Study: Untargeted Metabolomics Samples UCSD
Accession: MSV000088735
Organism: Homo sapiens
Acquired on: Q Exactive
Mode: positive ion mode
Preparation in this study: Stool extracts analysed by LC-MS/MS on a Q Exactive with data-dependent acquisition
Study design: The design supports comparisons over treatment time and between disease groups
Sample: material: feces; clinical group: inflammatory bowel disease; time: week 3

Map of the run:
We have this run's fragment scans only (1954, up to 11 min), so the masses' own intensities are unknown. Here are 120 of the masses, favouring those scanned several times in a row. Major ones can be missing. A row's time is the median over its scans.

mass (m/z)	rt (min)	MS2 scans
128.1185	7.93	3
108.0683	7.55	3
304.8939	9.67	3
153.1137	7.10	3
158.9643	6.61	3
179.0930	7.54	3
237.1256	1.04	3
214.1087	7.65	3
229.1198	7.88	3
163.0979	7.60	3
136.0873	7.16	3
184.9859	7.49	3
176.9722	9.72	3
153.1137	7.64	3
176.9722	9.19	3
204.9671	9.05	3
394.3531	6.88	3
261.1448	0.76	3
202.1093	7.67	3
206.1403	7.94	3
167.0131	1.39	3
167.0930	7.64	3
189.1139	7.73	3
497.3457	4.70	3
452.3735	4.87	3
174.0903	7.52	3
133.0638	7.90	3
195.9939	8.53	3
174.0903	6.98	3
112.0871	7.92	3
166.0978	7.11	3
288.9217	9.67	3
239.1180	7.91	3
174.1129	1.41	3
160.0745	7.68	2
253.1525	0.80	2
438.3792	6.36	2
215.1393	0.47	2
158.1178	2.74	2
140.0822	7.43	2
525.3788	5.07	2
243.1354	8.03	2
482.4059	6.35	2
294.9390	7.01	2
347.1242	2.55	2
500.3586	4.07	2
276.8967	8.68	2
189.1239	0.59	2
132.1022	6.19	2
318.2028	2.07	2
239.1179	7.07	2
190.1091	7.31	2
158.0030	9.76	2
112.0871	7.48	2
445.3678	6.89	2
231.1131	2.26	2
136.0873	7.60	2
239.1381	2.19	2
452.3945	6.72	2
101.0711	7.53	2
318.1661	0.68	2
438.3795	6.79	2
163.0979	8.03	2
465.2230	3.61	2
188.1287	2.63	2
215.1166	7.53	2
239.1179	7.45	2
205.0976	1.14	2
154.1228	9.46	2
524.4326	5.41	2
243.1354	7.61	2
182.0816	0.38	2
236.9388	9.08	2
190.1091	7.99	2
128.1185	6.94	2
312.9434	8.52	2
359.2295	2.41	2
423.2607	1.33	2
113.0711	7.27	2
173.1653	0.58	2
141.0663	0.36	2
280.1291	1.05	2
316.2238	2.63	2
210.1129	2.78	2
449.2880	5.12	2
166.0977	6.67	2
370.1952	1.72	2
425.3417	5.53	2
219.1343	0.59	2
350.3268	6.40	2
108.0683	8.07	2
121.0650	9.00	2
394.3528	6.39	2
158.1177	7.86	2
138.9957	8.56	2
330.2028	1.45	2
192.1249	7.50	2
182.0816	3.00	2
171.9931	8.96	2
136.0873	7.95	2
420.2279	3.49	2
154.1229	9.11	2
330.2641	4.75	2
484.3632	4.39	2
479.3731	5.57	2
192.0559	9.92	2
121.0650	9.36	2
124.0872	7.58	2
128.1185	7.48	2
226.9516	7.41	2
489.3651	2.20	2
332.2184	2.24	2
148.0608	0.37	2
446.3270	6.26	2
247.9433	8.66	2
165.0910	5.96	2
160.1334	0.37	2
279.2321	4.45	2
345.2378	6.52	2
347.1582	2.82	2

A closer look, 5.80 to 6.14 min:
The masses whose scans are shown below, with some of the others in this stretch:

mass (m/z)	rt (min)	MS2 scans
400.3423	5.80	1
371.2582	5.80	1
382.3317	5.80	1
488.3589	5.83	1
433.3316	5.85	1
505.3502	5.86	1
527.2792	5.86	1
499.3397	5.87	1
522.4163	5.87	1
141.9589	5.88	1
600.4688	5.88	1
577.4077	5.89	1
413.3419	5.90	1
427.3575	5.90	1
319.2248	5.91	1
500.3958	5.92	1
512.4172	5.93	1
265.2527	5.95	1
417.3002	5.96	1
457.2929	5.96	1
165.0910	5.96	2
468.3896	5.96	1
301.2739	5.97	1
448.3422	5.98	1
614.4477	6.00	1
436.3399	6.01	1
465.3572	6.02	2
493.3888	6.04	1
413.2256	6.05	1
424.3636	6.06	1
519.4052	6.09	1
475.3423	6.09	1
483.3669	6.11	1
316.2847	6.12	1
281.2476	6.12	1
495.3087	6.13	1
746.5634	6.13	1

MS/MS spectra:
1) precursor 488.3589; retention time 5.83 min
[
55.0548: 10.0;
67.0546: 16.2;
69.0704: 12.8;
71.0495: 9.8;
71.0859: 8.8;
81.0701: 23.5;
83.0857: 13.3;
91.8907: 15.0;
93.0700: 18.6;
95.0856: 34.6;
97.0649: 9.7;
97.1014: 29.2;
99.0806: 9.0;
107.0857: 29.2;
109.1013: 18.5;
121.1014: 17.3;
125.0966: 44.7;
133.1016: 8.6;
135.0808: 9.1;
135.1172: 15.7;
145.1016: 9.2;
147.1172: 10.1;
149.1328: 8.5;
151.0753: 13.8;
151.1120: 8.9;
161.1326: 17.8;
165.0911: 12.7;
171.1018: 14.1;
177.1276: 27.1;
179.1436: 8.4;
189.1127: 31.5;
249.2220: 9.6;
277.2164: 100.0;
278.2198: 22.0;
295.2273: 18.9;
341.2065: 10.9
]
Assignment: By mass alone: 171.1018 C9H15O3+, 161.1326 C12H17+, 151.1120 C10H15O+, 149.1328 C11H17+, 147.1172 C11H15+, 145.1016 C11H13+, 135.1172 C10H15+, 135.0808 C9H11O+, 133.1016 C10H13+, 125.0966 C8H13O+, 121.1014 C9H13+, 109.1013 C8H13+, 107.0857 C8H11+, 99.0806 C6H11O+, 97.1014 C7H13+, 97.0649 C6H9O+, 95.0856 C7H11+, 93.0700 C7H9+, 83.0857 C6H11+, 81.0701 C6H9+, 71.0859 C5H11+, 71.0495 C4H7O+, 69.0704 C5H9+, 67.0546 C5H7+, 55.0548 C4H7+. Tentative formulas, best first: C26H50NO7+, score 0.40.

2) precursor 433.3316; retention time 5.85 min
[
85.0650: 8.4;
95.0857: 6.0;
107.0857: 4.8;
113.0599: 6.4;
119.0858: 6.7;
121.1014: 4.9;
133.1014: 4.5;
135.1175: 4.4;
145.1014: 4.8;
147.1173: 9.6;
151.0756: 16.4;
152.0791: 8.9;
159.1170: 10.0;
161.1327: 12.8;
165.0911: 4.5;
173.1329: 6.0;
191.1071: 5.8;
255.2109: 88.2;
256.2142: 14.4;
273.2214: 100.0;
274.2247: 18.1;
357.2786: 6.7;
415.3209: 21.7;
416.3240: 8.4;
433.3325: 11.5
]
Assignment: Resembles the [M+H]+ spectrum of Tigogenin (CC1CCC2(OC1)OC1CC3C4CCC5CC(O)CCC5(C)C4CCC3(C)C1C2C, m/z 417.3363); the precursor differs by +O. (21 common, 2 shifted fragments) Likely C27H44O4, observed as [M+H]+. Treat the relationship as a lead only.
Annotated peaks: 433.3325 C27H45O4+ (precursor) | 273.2214 C19H29O+ | 255.2109 C19H27+ | 173.1329 C13H17+ | 161.1327 C12H17+ | 159.1170 C12H15+ | 147.1173 C11H15+ | 145.1014 C11H13+ | 135.1175 C10H15+ | 133.1014 C10H13+ | 121.1014 C9H13+ | 119.0858 C9H11+ | 107.0857 C8H11+ | 95.0857 C7H11+ | 85.0650 C5H9O+

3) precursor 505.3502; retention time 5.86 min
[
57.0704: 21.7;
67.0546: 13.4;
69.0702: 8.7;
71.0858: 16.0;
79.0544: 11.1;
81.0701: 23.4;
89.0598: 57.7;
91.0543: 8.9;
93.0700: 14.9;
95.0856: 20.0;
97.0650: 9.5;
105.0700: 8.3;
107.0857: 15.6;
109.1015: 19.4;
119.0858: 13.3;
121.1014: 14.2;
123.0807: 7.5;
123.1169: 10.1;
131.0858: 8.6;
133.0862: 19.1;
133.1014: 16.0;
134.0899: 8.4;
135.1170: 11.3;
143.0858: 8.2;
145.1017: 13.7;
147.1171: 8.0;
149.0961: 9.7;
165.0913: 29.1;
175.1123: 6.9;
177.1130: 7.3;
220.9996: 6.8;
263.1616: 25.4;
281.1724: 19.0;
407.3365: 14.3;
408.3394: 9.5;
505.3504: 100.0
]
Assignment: By mass alone: 149.0961 C10H13O+, 147.1171 C11H15+, 145.1017 C11H13+, 143.0858 C11H11+, 135.1170 C10H15+, 133.1014 C10H13+, 133.0862 C6H13O3+, 131.0858 C10H11+, 123.1169 C9H15+, 123.0807 C8H11O+, 121.1014 C9H13+, 119.0858 C9H11+, 109.1015 C8H13+, 107.0857 C8H11+, 105.0700 C8H9+, 97.0650 C6H9O+, 95.0856 C7H11+, 93.0700 C7H9+, 91.0543 C7H7+, 89.0598 C4H9O2+, 81.0701 C6H9+, 79.0544 C6H7+, 71.0858 C5H11+, 69.0702 C5H9+, 67.0546 C5H7+, 57.0704 C4H9+. Often a marker: 133.0862 (polyethylene glycol unit), 91.0543 (benzyl or tropylium), 89.0598 (polyethylene glycol unit); isomers are possible. Tentative formulas, best first: C28H50NaO6+, score 0.21.

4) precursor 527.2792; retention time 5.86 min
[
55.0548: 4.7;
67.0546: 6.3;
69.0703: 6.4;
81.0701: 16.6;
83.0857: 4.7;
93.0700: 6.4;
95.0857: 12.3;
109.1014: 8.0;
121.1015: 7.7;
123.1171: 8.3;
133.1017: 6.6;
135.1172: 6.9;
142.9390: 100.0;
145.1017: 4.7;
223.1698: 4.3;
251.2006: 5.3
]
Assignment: By mass alone: 135.1172 C10H15+, 133.1017 C10H13+, 123.1171 C9H15+, 121.1015 C9H13+, 109.1014 C8H13+, 95.0857 C7H11+, 93.0700 C7H9+, 81.0701 C6H9+, 69.0703 C5H9+, 67.0546 C5H7+.

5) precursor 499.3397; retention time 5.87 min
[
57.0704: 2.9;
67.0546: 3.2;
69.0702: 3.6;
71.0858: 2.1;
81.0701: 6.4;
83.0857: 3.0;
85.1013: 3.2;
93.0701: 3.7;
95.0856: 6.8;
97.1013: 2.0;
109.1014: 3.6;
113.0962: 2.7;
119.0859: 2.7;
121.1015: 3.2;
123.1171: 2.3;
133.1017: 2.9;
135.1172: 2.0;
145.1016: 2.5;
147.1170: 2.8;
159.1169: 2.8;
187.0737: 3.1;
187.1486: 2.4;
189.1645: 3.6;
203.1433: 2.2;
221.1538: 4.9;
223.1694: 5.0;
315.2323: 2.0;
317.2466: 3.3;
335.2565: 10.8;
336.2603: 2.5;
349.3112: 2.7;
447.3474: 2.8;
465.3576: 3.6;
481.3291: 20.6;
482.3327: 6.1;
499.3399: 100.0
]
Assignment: C29H48NaO5+; most likely C29H48O5 as [M+Na]+. No structure assigned.
Annotated peaks: 499.3399 C29H48NaO5+ (precursor) | 481.3291 C29H46NaO4+ (loss of H2O) | 447.3474 C28H47O4+ (loss of CHNaO) | 349.3112 C23H41O2+ | 335.2565 C19H36NaO3+ | 317.2466 C19H34NaO2+ | 315.2323 C21H31O2+ | 223.1694 C14H23O2+ | 221.1538 C14H21O2+ | 203.1433 C14H19O+ | 189.1645 C14H21+ | 187.1486 C14H19+ | 187.0737 C10H12NaO2+ | 159.1169 C12H15+ | 147.1170 C11H15+ | 145.1016 C11H13+ | 135.1172 C10H15+ | 133.1017 C10H13+ | 123.1171 C9H15+ | 121.1015 C9H13+ | 119.0859 C9H11+ | 113.0962 C7H13O+ | 109.1014 C8H13+ | 97.1013 C7H13+ | 95.0856 C7H11+ | 93.0701 C7H9+ | 85.1013 C6H13+ | 83.0857 C6H11+ | 81.0701 C6H9+ | 71.0858 C5H11+ | 69.0702 C5H9+ | 67.0546 C5H7+ | 57.0704 C4H9+
Ranked candidates for C29H48O5 [M+Na]+: CC1=C(C)C(=O)C(CCC(C)(O)CCCC(C)CCCC(C)CCCC(C)C(=O)O)=C(C)C1=O: 0.18 | Cc1c(C)c2c(c(C)c1O)CCC(C)(CCCC(C)CCCC(C)(O)CCCC(C)C(=O)O)O2 (in silico): 0.05 | not listed: 0.77

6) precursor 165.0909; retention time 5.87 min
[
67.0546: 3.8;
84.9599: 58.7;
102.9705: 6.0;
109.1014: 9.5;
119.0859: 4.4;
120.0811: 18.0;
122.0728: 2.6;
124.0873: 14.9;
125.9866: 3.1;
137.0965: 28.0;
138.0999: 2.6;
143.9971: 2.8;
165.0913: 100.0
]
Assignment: Neutral losses: CO to 137.0965. By mass alone: 137.0965 C9H13O+, 124.0873 C6H10N3+, 120.0811 C8H10N+, 119.0859 C9H11+, 109.1014 C8H13+, 67.0546 C5H7+. Often a marker: 120.0811 (phenylalanine immonium); isomers are possible.

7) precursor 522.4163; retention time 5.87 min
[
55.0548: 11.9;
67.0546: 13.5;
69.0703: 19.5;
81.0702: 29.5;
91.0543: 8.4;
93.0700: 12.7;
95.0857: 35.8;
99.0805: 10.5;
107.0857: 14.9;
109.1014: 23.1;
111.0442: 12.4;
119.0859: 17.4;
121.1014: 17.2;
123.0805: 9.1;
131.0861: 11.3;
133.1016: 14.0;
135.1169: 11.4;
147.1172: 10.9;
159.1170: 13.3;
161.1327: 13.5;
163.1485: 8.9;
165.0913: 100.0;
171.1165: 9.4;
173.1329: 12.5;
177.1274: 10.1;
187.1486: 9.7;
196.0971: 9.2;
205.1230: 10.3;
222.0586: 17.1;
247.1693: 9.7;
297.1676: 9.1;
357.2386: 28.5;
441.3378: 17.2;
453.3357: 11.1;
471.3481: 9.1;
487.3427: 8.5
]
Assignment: Ion formula probably C31H56NO5+.
Annotated peaks: 441.3378 C29H45O3+ | 247.1693 C16H23O2+ | 205.1230 C13H17O2+ | 196.0971 C10H14NO3+ | 187.1486 C14H19+ | 177.1274 C12H17O+ | 173.1329 C13H17+ | 171.1165 C13H15+ | 165.0913 C10H13O2+ | 163.1485 C12H19+ | 161.1327 C12H17+ | 159.1170 C12H15+ | 147.1172 C11H15+ | 135.1169 C10H15+ | 133.1016 C10H13+ | 131.0861 C10H11+ | 123.0805 C8H11O+ | 121.1014 C9H13+ | 119.0859 C9H11+ | 111.0442 C6H7O2+ | 109.1014 C8H13+ | 107.0857 C8H11+ | 99.0805 C6H11O+ | 95.0857 C7H11+ | 93.0700 C7H9+ | 91.0543 C7H7+ | 81.0702 C6H9+ | 69.0703 C5H9+ | 67.0546 C5H7+ | 55.0548 C4H7+

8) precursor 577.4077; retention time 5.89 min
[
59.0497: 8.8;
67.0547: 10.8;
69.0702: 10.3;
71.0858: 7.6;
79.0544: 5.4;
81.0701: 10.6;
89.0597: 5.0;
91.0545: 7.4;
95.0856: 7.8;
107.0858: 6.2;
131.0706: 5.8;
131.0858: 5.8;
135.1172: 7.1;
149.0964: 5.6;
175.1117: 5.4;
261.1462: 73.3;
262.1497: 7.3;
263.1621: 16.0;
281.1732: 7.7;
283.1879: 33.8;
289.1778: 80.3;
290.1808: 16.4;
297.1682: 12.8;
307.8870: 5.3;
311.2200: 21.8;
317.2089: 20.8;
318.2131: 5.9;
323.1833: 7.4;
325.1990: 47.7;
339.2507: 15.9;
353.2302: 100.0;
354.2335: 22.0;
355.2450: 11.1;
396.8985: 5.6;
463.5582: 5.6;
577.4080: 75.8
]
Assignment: By mass alone: 149.0964 C10H13O+, 135.1172 C10H15+, 131.0858 C10H11+, 131.0706 C6H11O3+, 107.0858 C8H11+, 95.0856 C7H11+, 91.0545 C7H7+, 89.0597 C4H9O2+, 81.0701 C6H9+, 79.0544 C6H7+, 71.0858 C5H11+, 69.0702 C5H9+, 67.0547 C5H7+, 59.0497 C3H7O+. Tentative formulas, best first: C32H58NaO7+, score 0.35.

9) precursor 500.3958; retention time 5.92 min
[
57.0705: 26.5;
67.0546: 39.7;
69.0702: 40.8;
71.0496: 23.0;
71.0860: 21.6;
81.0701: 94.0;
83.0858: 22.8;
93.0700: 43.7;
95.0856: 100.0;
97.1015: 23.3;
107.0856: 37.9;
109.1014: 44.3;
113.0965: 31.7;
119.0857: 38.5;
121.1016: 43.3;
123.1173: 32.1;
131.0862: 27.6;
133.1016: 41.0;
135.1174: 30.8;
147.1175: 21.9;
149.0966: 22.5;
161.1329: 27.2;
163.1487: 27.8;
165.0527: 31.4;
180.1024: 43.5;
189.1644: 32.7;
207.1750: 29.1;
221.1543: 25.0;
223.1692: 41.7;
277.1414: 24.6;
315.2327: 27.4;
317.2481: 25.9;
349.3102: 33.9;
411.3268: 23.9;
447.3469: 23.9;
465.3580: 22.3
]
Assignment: Tentative formulas, best first: C28H54NO6+, score 0.70. If C28H54NO6+: peaks explained: 465.3580 C28H49O5+, 447.3469 C28H47O4+, 411.3268 C28H43O2+, 349.3102 C23H41O2+, 223.1692 C14H23O2+, 221.1543 C14H21O2+, 207.1750 C14H23O+, 189.1644 C14H21+, 180.1024 C10H14NO2+, 163.1487 C12H19+, 161.1329 C12H17+, 149.0966 C10H13O+, 147.1175 C11H15+, 135.1174 C10H15+, 133.1016 C10H13+, 131.0862 C10H11+, 123.1173 C9H15+, 121.1016 C9H13+, 119.0857 C9H11+, 113.0965 C7H13O+, 109.1014 C8H13+, 107.0856 C8H11+, 97.1015 C7H13+, 95.0856 C7H11+, 93.0700 C7H9+, 83.0858 C6H11+, 81.0701 C6H9+, 71.0860 C5H11+, 71.0496 C4H7O+, 69.0702 C5H9+, 67.0546 C5H7+, 57.0705 C4H9+.

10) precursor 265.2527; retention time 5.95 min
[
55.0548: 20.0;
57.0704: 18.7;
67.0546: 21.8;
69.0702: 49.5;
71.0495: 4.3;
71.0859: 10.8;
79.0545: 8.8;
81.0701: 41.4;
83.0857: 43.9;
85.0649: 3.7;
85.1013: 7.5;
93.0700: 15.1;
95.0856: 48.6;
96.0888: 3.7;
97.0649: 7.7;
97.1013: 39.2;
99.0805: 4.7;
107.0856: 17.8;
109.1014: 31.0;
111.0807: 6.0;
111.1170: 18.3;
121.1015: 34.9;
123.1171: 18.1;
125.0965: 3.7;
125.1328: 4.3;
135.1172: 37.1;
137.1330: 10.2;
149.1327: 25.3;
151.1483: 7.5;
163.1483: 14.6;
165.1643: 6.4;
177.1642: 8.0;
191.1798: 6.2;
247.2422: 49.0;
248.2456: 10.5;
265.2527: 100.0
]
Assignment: Ion formula C18H33O+; adduct and structure open. Likely class: Fatty Acyls.
Annotated peaks: 265.2527 C18H33O+ (precursor) | 247.2422 C18H31+ (loss of H2O) | 191.1798 C14H23+ (loss of C4H10O) | 177.1642 C13H21+ (loss of C5H12O) | 165.1643 C12H21+ | 163.1483 C12H19+ | 151.1483 C11H19+ | 149.1327 C11H17+ | 137.1330 C10H17+ | 135.1172 C10H15+ | 125.1328 C9H17+ | 125.0965 C8H13O+ | 123.1171 C9H15+ | 121.1015 C9H13+ | 111.1170 C8H15+ | 111.0807 C7H11O+ | 109.1014 C8H13+ | 107.0856 C8H11+ | 99.0805 C6H11O+ | 97.1013 C7H13+ | 97.0649 C6H9O+ | 95.0856 C7H11+ | 93.0700 C7H9+ | 85.1013 C6H13+ | 85.0649 C5H9O+ | 83.0857 C6H11+ | 81.0701 C6H9+ | 79.0545 C6H7+ | 71.0859 C5H11+ | 71.0495 C4H7O+ | 69.0702 C5H9+ | 67.0546 C5H7+ | 57.0704 C4H9+ | 55.0548 C4H7+

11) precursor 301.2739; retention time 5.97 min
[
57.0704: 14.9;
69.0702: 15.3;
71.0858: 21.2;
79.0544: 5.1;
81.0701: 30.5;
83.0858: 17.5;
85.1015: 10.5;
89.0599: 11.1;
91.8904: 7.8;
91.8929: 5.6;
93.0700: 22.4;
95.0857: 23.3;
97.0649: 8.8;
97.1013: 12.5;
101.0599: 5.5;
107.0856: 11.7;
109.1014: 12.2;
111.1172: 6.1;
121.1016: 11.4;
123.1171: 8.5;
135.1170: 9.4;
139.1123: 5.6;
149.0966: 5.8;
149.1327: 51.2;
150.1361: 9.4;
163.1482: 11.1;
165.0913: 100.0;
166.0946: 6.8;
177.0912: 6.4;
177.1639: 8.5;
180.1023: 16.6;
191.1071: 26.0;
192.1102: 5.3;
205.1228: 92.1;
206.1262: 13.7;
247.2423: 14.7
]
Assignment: C18H37O3+; most likely C18H36O3 as [M+H]+. No structure assigned.
Annotated peaks: 247.2423 C18H31+ (loss of 3 H2O) | 163.1482 C12H19+ | 149.1327 C11H17+ | 139.1123 C9H15O+ | 135.1170 C10H15+ | 123.1171 C9H15+ | 121.1016 C9H13+ | 111.1172 C8H15+ | 109.1014 C8H13+ | 107.0856 C8H11+ | 101.0599 C5H9O2+ | 97.1013 C7H13+ | 97.0649 C6H9O+ | 95.0857 C7H11+ | 93.0700 C7H9+ | 85.1015 C6H13+ | 83.0858 C6H11+ | 81.0701 C6H9+ | 79.0544 C6H7+ | 71.0858 C5H11+ | 69.0702 C5H9+ | 57.0704 C4H9+

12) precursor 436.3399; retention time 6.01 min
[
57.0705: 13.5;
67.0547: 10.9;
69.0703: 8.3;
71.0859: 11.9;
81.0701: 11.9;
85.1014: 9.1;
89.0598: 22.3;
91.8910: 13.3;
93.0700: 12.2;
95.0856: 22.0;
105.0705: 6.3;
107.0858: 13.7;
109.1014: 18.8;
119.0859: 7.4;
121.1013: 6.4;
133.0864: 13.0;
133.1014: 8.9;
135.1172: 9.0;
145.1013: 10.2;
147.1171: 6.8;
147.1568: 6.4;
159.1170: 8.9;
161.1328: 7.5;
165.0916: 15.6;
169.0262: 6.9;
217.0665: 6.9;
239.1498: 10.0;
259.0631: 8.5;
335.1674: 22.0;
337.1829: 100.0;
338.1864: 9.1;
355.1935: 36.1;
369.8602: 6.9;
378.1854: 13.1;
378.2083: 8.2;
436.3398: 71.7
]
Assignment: C24H47NNaO4+; most likely C24H47NO4 as [M+Na]+. No structure assigned. Likely class: Carboxylic acids and derivatives. Another ion of the same compound would help confirm this.
Annotated peaks: 436.3398 C24H47NNaO4+ (precursor) | 165.0916 C10H13O2+ | 161.1328 C12H17+ | 159.1170 C12H15+ | 147.1171 C11H15+ | 145.1013 C11H13+ | 135.1172 C10H15+ | 133.1014 C10H13+ | 121.1013 C9H13+ | 119.0859 C9H11+ | 109.1014 C8H13+ | 107.0858 C8H11+ | 105.0705 C8H9+ | 95.0856 C7H11+ | 93.0700 C7H9+ | 85.1014 C6H13+ | 81.0701 C6H9+ | 71.0859 C5H11+ | 69.0703 C5H9+ | 67.0547 C5H7+ | 57.0705 C4H9+

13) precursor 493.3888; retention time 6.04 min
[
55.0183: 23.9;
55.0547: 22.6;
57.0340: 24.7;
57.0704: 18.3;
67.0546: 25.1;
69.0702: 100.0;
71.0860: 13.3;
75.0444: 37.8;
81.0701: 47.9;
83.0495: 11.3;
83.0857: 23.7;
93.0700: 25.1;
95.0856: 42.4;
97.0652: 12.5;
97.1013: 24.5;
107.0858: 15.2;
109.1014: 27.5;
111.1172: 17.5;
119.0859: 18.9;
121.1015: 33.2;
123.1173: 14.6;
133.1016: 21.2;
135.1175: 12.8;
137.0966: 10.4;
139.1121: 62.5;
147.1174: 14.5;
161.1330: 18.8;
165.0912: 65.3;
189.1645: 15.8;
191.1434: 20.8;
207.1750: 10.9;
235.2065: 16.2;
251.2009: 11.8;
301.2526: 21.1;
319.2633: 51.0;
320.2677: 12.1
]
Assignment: Level 4: C30H53O5+.
Annotated peaks: 319.2633 C21H35O2+ | 301.2526 C21H33O+ | 251.2009 C16H27O2+ | 235.2065 C16H27O+ | 207.1750 C14H23O+ | 191.1434 C13H19O+ | 189.1645 C14H21+ | 165.0912 C10H13O2+ | 161.1330 C12H17+ | 147.1174 C11H15+ | 139.1121 C9H15O+ | 137.0966 C9H13O+ | 135.1175 C10H15+ | 133.1016 C10H13+ | 123.1173 C9H15+ | 121.1015 C9H13+ | 119.0859 C9H11+ | 111.1172 C8H15+ | 109.1014 C8H13+ | 107.0858 C8H11+ | 97.1013 C7H13+ | 97.0652 C6H9O+ | 95.0856 C7H11+ | 93.0700 C7H9+ | 83.0857 C6H11+ | 83.0495 C5H7O+ | 81.0701 C6H9+ | 75.0444 C3H7O2+ | 71.0860 C5H11+ | 69.0702 C5H9+ | 67.0546 C5H7+ | 57.0704 C4H9+ | 57.0340 C3H5O+ | 55.0547 C4H7+ | 55.0183 C3H3O+

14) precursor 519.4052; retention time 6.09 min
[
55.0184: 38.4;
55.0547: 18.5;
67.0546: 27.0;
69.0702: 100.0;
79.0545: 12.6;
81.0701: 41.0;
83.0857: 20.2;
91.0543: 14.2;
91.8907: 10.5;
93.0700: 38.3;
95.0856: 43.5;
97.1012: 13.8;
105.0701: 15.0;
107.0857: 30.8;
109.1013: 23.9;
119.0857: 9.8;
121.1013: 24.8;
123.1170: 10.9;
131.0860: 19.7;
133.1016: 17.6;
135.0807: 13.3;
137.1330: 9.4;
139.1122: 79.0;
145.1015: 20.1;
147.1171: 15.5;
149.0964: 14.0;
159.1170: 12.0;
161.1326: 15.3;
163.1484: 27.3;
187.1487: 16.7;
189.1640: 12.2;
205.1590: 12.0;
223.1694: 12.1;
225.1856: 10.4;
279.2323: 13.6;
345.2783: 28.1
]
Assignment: C32H55O5+; most likely C32H54O5 as [M+H]+. No structure assigned.
Annotated peaks: 345.2783 C23H37O2+ | 279.2323 C18H31O2+ | 225.1856 C14H25O2+ | 223.1694 C14H23O2+ | 205.1590 C14H21O+ | 189.1640 C14H21+ | 187.1487 C14H19+ | 163.1484 C12H19+ | 161.1326 C12H17+ | 159.1170 C12H15+ | 149.0964 C10H13O+ | 147.1171 C11H15+ | 145.1015 C11H13+ | 139.1122 C9H15O+ | 137.1330 C10H17+ | 135.0807 C9H11O+ | 133.1016 C10H13+ | 131.0860 C10H11+ | 123.1170 C9H15+ | 121.1013 C9H13+ | 119.0857 C9H11+ | 109.1013 C8H13+ | 107.0857 C8H11+ | 105.0701 C8H9+ | 97.1012 C7H13+ | 95.0856 C7H11+ | 93.0700 C7H9+ | 91.0543 C7H7+ | 83.0857 C6H11+ | 81.0701 C6H9+ | 79.0545 C6H7+ | 69.0702 C5H9+ | 67.0546 C5H7+ | 55.0547 C4H7+ | 55.0184 C3H3O+

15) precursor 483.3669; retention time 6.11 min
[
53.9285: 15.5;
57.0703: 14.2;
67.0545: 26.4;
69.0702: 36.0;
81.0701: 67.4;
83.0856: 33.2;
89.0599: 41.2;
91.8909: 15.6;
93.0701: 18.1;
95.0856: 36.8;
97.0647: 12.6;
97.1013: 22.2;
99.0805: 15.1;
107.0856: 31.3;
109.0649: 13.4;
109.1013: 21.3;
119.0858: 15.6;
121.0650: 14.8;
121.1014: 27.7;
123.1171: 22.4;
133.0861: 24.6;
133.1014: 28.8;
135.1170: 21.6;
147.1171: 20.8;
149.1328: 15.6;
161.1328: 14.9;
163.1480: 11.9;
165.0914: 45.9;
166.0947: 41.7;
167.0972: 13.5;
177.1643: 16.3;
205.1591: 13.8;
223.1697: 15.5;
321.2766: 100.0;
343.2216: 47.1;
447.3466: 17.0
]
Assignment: Neutral losses: 2 H2O to 447.3466. By mass alone: 165.0914 C10H13O2+, 163.1480 C12H19+, 161.1328 C12H17+, 149.1328 C11H17+, 147.1171 C11H15+, 135.1170 C10H15+, 133.1014 C10H13+, 133.0861 C6H13O3+, 123.1171 C9H15+, 121.1014 C9H13+, 121.0650 C8H9O+, 119.0858 C9H11+, 109.1013 C8H13+, 109.0649 C7H9O+, 107.0856 C8H11+, 99.0805 C6H11O+, 97.1013 C7H13+, 97.0647 C6H9O+, 95.0856 C7H11+, 93.0701 C7H9+, 89.0599 C4H9O2+, 83.0856 C6H11+, 81.0701 C6H9+, 69.0702 C5H9+, 67.0545 C5H7+, 57.0703 C4H9+. Often a marker: 133.0861 (polyethylene glycol unit), 89.0599 (polyethylene glycol unit); isomers are possible.

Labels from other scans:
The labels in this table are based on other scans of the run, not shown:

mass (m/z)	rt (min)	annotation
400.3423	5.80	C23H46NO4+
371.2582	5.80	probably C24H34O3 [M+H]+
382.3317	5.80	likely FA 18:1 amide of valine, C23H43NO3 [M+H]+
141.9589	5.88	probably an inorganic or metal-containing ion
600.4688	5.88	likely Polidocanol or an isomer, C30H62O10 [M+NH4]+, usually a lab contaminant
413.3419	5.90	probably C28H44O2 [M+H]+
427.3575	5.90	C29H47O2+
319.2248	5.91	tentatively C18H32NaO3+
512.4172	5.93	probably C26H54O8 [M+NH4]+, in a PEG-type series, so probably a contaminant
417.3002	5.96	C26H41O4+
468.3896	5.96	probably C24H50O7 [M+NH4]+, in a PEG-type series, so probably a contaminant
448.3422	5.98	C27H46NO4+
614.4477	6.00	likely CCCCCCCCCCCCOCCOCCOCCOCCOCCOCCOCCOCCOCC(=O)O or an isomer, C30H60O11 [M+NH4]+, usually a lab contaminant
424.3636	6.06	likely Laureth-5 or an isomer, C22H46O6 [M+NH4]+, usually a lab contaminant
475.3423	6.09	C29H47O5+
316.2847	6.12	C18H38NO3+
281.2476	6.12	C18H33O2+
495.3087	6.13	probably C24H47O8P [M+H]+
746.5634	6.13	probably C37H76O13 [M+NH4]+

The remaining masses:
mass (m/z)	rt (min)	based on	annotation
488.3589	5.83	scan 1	no label
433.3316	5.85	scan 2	probably C27H44O4 [M+H]+
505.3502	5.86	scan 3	no label
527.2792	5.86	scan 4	no label
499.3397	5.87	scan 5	probably C29H48O5 [M+Na]+
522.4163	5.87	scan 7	tentatively C31H56NO5+
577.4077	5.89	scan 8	no label
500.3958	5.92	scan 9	no label
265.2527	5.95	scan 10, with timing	probably [M+H-2H2O]+ of the molecule that gives 301.2739 (C18H36O3)
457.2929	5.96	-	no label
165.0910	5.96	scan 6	no label
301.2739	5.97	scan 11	probably C18H36O3 [M+H]+
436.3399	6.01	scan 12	probably C24H47NO4 [M+Na]+
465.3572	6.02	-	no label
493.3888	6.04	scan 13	C30H53O5+
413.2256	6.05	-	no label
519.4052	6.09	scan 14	probably C32H54O5 [M+H]+
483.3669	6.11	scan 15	no label

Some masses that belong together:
- At 5.97 min, 2 masses probably come from one molecule, C18H36O3: 301.2739 [M+H]+ and 265.2527 [M+H-2H2O]+.